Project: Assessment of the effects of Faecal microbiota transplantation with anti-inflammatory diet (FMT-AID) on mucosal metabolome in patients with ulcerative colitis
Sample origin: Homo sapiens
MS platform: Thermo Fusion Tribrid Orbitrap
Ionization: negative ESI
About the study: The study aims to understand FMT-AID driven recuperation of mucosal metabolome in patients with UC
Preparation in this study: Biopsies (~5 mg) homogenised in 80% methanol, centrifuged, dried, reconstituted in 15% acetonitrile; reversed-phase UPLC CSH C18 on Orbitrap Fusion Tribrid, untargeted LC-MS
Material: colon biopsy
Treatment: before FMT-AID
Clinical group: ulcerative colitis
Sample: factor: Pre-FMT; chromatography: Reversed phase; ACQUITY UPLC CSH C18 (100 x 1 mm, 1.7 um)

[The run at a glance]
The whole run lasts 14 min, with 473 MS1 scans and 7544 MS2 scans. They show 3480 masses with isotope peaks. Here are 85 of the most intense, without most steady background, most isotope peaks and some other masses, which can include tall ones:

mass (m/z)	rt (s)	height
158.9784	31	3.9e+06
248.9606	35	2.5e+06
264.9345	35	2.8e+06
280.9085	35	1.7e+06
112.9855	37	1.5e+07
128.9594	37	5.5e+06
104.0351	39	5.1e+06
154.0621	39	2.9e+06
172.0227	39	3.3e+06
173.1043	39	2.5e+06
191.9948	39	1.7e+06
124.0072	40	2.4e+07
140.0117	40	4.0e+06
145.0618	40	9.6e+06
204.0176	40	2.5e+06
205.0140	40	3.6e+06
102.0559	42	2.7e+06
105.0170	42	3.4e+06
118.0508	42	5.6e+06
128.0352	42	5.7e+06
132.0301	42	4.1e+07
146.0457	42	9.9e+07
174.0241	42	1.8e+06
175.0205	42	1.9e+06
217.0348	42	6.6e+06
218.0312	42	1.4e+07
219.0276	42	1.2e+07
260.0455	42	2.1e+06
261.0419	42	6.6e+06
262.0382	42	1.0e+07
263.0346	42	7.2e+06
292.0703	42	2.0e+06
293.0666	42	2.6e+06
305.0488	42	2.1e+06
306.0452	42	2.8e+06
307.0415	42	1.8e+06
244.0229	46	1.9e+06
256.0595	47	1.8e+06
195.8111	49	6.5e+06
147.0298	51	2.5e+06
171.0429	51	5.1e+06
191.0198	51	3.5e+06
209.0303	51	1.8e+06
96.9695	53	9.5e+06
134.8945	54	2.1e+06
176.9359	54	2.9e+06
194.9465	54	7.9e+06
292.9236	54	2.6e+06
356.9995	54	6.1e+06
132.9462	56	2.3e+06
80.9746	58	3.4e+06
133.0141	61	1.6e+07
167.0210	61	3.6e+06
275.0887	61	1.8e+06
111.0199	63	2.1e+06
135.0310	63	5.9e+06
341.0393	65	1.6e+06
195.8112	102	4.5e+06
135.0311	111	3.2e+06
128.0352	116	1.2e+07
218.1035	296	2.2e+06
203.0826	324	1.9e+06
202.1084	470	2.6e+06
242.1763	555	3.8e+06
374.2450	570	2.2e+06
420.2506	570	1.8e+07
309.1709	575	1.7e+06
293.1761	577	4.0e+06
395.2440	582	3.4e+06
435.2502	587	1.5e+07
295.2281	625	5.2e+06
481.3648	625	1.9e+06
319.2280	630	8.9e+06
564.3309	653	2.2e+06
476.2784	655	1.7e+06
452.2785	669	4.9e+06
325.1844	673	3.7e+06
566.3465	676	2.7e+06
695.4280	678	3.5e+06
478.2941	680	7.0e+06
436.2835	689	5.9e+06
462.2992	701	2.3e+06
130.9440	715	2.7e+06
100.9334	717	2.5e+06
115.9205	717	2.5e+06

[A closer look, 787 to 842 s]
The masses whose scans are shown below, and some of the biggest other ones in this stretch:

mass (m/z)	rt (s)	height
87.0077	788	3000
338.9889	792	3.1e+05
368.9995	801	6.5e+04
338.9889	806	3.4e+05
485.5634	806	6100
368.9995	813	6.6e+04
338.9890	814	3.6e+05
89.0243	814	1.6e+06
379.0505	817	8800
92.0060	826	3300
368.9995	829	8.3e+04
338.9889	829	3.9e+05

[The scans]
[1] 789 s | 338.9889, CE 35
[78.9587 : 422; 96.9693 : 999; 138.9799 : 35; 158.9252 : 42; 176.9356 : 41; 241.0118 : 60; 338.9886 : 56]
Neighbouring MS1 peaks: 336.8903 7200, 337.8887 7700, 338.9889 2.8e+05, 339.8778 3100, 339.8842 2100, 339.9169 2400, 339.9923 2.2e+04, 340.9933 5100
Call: Ion C6H13O12P2-, likely [M-H]- of C6H14O12P2; structure open.
Peak formulas, by exact mass:
338.9886 precursor
241.0118 C6H10O8P- (loss of H3PO4)
96.9693 H2O4P-
78.9587 O3P-

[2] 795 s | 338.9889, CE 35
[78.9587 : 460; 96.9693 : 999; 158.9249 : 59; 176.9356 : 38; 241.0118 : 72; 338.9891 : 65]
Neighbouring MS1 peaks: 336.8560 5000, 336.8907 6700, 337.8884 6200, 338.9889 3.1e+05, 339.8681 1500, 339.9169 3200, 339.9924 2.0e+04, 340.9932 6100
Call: Ion C6H13O12P2-, likely [M-H]- of C6H14O12P2; structure open.
Peak formulas, by exact mass:
338.9891 precursor
241.0118 C6H10O8P- (loss of H3PO4)
96.9693 H2O4P-
78.9587 O3P-

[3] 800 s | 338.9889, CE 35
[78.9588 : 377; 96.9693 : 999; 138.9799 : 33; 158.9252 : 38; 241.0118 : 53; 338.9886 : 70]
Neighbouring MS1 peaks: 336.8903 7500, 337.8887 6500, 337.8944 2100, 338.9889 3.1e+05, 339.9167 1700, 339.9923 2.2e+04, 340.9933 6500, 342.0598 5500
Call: Ion C6H13O12P2-, likely [M-H]- of C6H14O12P2; structure open. Likely class: Organooxygen compounds.
Peak formulas, by exact mass:
338.9886 precursor
241.0118 C6H10O8P- (loss of H3PO4)
96.9693 H2O4P-
78.9588 O3P-

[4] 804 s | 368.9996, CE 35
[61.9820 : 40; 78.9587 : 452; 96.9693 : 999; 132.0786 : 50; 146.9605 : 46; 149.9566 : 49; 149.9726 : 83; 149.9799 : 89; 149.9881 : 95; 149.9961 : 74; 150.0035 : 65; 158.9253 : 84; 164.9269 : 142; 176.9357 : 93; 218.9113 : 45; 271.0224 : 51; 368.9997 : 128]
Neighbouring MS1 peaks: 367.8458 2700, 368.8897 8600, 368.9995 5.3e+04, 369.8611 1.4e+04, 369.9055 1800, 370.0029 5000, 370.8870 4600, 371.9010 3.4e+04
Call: Ion C7H15O13P2-, likely [M-H]- of C7H16O13P2; structure open.
Peak formulas, by exact mass:
368.9997 precursor
271.0224 C7H12O9P- (loss of H3PO4)
96.9693 H2O4P-
78.9587 O3P-
Candidates for C7H16O13P2 [M-H]-, with the chance of each:
sedoheptulose 1,7-bisphosphate, O=C(COP(=O)(O)O)C(O)C(O)C(O)C(O)COP(=O)(O)O (0.15)
O=P(O)(O)OCC1OC(O)(COP(=O)(O)O)C(O)C(O)C1O (in silico) (0.09)
O=C(CO)C(O)C(O)C(O)C(O)COP(=O)(O)OP(=O)(O)O (0.06)
glycero-manno-heptose 1,7-bisphosphate, O=P(O)(O)OCC(O)C1OC(OP(=O)(O)O)C(O)C(O)C1O (0.04)
something else (0.66)

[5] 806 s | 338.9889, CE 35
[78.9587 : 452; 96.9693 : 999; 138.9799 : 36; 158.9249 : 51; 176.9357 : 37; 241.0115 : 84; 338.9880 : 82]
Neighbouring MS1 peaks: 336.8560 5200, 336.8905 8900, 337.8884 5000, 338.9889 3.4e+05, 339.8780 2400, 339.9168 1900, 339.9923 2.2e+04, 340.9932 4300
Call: Ion C6H13O12P2-, likely [M-H]- of C6H14O12P2; structure open.
Peak formulas, by exact mass:
338.9880 precursor
241.0115 C6H10O8P- (loss of H3PO4)
96.9693 H2O4P-
78.9587 O3P-

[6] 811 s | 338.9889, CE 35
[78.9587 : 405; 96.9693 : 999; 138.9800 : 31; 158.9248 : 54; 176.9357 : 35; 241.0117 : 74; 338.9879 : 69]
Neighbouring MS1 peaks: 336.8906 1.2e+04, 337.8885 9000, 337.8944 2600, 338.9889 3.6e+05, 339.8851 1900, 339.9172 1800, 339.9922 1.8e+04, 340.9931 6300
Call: Ion C6H13O12P2-, likely [M-H]- of C6H14O12P2; structure open. Likely class: Organooxygen compounds.
Peak formulas, by exact mass:
338.9879 precursor
241.0117 C6H10O8P- (loss of H3PO4)
96.9693 H2O4P-
78.9587 O3P-

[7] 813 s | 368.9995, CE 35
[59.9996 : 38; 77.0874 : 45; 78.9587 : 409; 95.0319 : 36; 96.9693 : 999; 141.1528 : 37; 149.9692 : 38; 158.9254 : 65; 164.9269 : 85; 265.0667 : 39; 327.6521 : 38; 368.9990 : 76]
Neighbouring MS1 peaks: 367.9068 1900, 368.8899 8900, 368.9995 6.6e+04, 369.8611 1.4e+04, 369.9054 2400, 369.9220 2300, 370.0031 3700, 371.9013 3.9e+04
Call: Ion C7H15O13P2-, likely [M-H]- of C7H16O13P2; structure open.
Peak formulas, by exact mass:
368.9990 precursor
96.9693 H2O4P-
78.9587 O3P-
Candidates for C7H16O13P2 [M-H]-, with the chance of each:
sedoheptulose 1,7-bisphosphate, O=C(COP(=O)(O)O)C(O)C(O)C(O)C(O)COP(=O)(O)O (0.15)
O=P(O)(O)OCC1OC(O)(COP(=O)(O)O)C(O)C(O)C1O (in silico) (0.09)
O=C(CO)C(O)C(O)C(O)C(O)COP(=O)(O)OP(=O)(O)O (0.06)
glycero-manno-heptose 1,7-bisphosphate, O=P(O)(O)OCC(O)C1OC(OP(=O)(O)O)C(O)C(O)C1O (0.04)
something else (0.66)

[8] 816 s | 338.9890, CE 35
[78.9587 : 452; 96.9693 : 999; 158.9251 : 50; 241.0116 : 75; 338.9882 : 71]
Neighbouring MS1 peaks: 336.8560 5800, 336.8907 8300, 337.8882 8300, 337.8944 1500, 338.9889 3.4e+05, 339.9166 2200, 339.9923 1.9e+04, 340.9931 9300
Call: Ion C6H13O12P2-, likely [M-H]- of C6H14O12P2; structure open. Likely class: Organooxygen compounds.
Peak formulas, by exact mass:
338.9882 precursor
241.0116 C6H10O8P- (loss of H3PO4)
96.9693 H2O4P-
78.9587 O3P-

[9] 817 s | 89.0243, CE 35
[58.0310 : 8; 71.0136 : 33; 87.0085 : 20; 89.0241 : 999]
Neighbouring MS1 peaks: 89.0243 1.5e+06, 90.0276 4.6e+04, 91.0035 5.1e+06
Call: Ion C3H5O3-, likely [M-H]- of C3H6O3; structure open.
Peak formulas, by exact mass:
89.0241 precursor
71.0136 C3H3O2- (loss of H2O)

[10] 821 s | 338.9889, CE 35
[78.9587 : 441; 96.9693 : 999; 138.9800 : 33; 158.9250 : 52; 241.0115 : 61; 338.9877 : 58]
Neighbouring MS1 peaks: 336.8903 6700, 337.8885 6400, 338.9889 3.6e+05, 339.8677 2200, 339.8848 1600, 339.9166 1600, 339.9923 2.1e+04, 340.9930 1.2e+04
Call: Ion C6H13O12P2-, likely [M-H]- of C6H14O12P2; structure open.
Peak formulas, by exact mass:
338.9877 precursor
241.0115 C6H10O8P- (loss of H3PO4)
96.9693 H2O4P-
78.9587 O3P-

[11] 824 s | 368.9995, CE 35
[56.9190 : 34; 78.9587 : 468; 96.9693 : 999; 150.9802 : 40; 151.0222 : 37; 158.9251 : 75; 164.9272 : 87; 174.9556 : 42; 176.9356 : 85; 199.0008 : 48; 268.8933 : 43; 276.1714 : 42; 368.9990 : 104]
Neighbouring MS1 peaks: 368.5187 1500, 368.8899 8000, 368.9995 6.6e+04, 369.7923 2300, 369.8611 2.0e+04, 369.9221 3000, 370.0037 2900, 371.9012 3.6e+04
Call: Ion C7H15O13P2-, likely [M-H]- of C7H16O13P2; structure open.
Peak formulas, by exact mass:
368.9990 precursor
199.0008 C4H8O7P-
174.9556 CH5O6P2-
96.9693 H2O4P-
78.9587 O3P-
Candidates for C7H16O13P2 [M-H]-, with the chance of each:
sedoheptulose 1,7-bisphosphate, O=C(COP(=O)(O)O)C(O)C(O)C(O)C(O)COP(=O)(O)O (0.15)
O=P(O)(O)OCC1OC(O)(COP(=O)(O)O)C(O)C(O)C1O (in silico) (0.09)
O=C(CO)C(O)C(O)C(O)C(O)COP(=O)(O)OP(=O)(O)O (0.06)
glycero-manno-heptose 1,7-bisphosphate, O=P(O)(O)OCC(O)C1OC(OP(=O)(O)O)C(O)C(O)C1O (0.04)
something else (0.66)

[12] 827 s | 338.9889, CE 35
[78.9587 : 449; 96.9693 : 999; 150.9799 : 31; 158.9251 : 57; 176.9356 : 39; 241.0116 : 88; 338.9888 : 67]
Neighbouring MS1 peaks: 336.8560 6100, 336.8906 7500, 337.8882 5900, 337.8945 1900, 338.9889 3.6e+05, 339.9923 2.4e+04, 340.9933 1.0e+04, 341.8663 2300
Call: Ion C6H13O12P2-, likely [M-H]- of C6H14O12P2; structure open. Likely class: Organooxygen compounds.
Peak formulas, by exact mass:
338.9888 precursor
241.0116 C6H10O8P- (loss of H3PO4)
96.9693 H2O4P-
78.9587 O3P-

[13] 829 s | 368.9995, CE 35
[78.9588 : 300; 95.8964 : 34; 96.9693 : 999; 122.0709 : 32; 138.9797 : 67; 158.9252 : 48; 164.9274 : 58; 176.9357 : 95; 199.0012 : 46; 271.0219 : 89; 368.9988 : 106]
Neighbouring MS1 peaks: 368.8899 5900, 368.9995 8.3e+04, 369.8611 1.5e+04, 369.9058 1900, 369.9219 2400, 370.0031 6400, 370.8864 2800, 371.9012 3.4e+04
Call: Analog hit: Fructose 1,6-biphosphate | O=C(C(O)COP(=O)(O)O)C(O)C(O)COP(=O)(O)O | [M-H]- | delta +30.0106 | +CH2O. (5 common, 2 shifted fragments) Formula C7H16O13P2, [M-H]-.
Peak formulas, by exact mass:
368.9988 precursor
271.0219 C7H12O9P- (loss of H3PO4)
199.0012 C4H8O7P-
138.9797 C2H4O5P-
96.9693 H2O4P-
78.9588 O3P-

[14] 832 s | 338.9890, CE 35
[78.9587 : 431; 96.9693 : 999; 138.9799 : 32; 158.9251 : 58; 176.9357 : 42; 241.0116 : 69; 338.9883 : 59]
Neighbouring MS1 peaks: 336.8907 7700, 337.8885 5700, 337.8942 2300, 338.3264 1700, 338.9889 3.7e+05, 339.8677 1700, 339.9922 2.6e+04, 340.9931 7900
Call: Ion C6H13O12P2-, likely [M-H]- of C6H14O12P2; structure open.
Peak formulas, by exact mass:
338.9883 precursor
241.0116 C6H10O8P- (loss of H3PO4)
96.9693 H2O4P-
78.9587 O3P-

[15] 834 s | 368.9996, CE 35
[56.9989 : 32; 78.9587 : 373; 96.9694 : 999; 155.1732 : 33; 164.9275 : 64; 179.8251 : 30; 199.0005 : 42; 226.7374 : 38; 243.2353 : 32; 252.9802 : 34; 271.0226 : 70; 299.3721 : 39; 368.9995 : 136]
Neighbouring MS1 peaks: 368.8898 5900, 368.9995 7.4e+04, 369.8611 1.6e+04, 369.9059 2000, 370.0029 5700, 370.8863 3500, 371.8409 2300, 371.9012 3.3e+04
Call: Ion C7H15O13P2-, likely [M-H]- of C7H16O13P2; structure open.
Peak formulas, by exact mass:
368.9995 precursor
271.0226 C7H12O9P- (loss of H3PO4)
199.0005 C4H8O7P-
96.9694 H2O4P-
78.9587 O3P-
Candidates for C7H16O13P2 [M-H]-, with the chance of each:
sedoheptulose 1,7-bisphosphate, O=C(COP(=O)(O)O)C(O)C(O)C(O)C(O)COP(=O)(O)O (0.15)
O=P(O)(O)OCC1OC(O)(COP(=O)(O)O)C(O)C(O)C1O (in silico) (0.09)
O=C(CO)C(O)C(O)C(O)C(O)COP(=O)(O)OP(=O)(O)O (0.06)
glycero-manno-heptose 1,7-bisphosphate, O=P(O)(O)OCC(O)C1OC(OP(=O)(O)O)C(O)C(O)C1O (0.04)
something else (0.66)

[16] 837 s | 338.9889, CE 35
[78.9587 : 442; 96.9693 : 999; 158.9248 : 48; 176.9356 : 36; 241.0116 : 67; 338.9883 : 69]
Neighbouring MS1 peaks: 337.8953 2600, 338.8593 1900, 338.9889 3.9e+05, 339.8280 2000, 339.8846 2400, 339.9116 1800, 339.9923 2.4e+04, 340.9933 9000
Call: Ion C6H13O12P2-, likely [M-H]- of C6H14O12P2; structure open.
Peak formulas, by exact mass:
338.9883 precursor
241.0116 C6H10O8P- (loss of H3PO4)
96.9693 H2O4P-
78.9587 O3P-

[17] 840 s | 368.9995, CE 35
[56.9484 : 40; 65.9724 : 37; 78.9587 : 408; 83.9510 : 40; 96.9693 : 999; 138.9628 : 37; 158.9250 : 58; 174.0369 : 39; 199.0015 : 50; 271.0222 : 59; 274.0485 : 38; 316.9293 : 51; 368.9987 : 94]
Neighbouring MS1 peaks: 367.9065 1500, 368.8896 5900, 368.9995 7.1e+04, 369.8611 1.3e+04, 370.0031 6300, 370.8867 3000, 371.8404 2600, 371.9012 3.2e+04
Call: Ion C7H15O13P2-, likely [M-H]- of C7H16O13P2; structure open.
Peak formulas, by exact mass:
368.9987 precursor
271.0222 C7H12O9P- (loss of H3PO4)
199.0015 C4H8O7P-
96.9693 H2O4P-
78.9587 O3P-
Candidates for C7H16O13P2 [M-H]-, with the chance of each:
sedoheptulose 1,7-bisphosphate, O=C(COP(=O)(O)O)C(O)C(O)C(O)C(O)COP(=O)(O)O (0.15)
O=P(O)(O)OCC1OC(O)(COP(=O)(O)O)C(O)C(O)C1O (in silico) (0.09)
O=C(CO)C(O)C(O)C(O)C(O)COP(=O)(O)OP(=O)(O)O (0.06)
glycero-manno-heptose 1,7-bisphosphate, O=P(O)(O)OCC(O)C1OC(OP(=O)(O)O)C(O)C(O)C1O (0.04)
something else (0.66)

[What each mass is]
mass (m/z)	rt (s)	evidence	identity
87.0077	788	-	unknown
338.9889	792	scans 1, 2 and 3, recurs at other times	probably C6H14O12P2 [M-H]- (perhaps background, or a peak's tail)
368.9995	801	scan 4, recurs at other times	probably C7H16O13P2 [M-H]- (perhaps background, or a peak's tail)
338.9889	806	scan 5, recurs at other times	probably C6H14O12P2 [M-H]- (perhaps background, or a peak's tail)
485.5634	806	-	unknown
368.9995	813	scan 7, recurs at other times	probably C7H16O13P2 [M-H]- (perhaps background, or a peak's tail)
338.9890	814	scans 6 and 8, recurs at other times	probably C6H14O12P2 [M-H]- (perhaps background, or a peak's tail)
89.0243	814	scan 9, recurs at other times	probably C3H6O3 [M-H]- (perhaps background, or a peak's tail)
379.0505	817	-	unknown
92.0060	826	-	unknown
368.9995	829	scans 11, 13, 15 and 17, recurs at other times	probably C7H16O13P2 [M-H]- (perhaps background, or a peak's tail)
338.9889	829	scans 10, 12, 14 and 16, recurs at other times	probably C6H14O12P2 [M-H]- (perhaps background, or a peak's tail)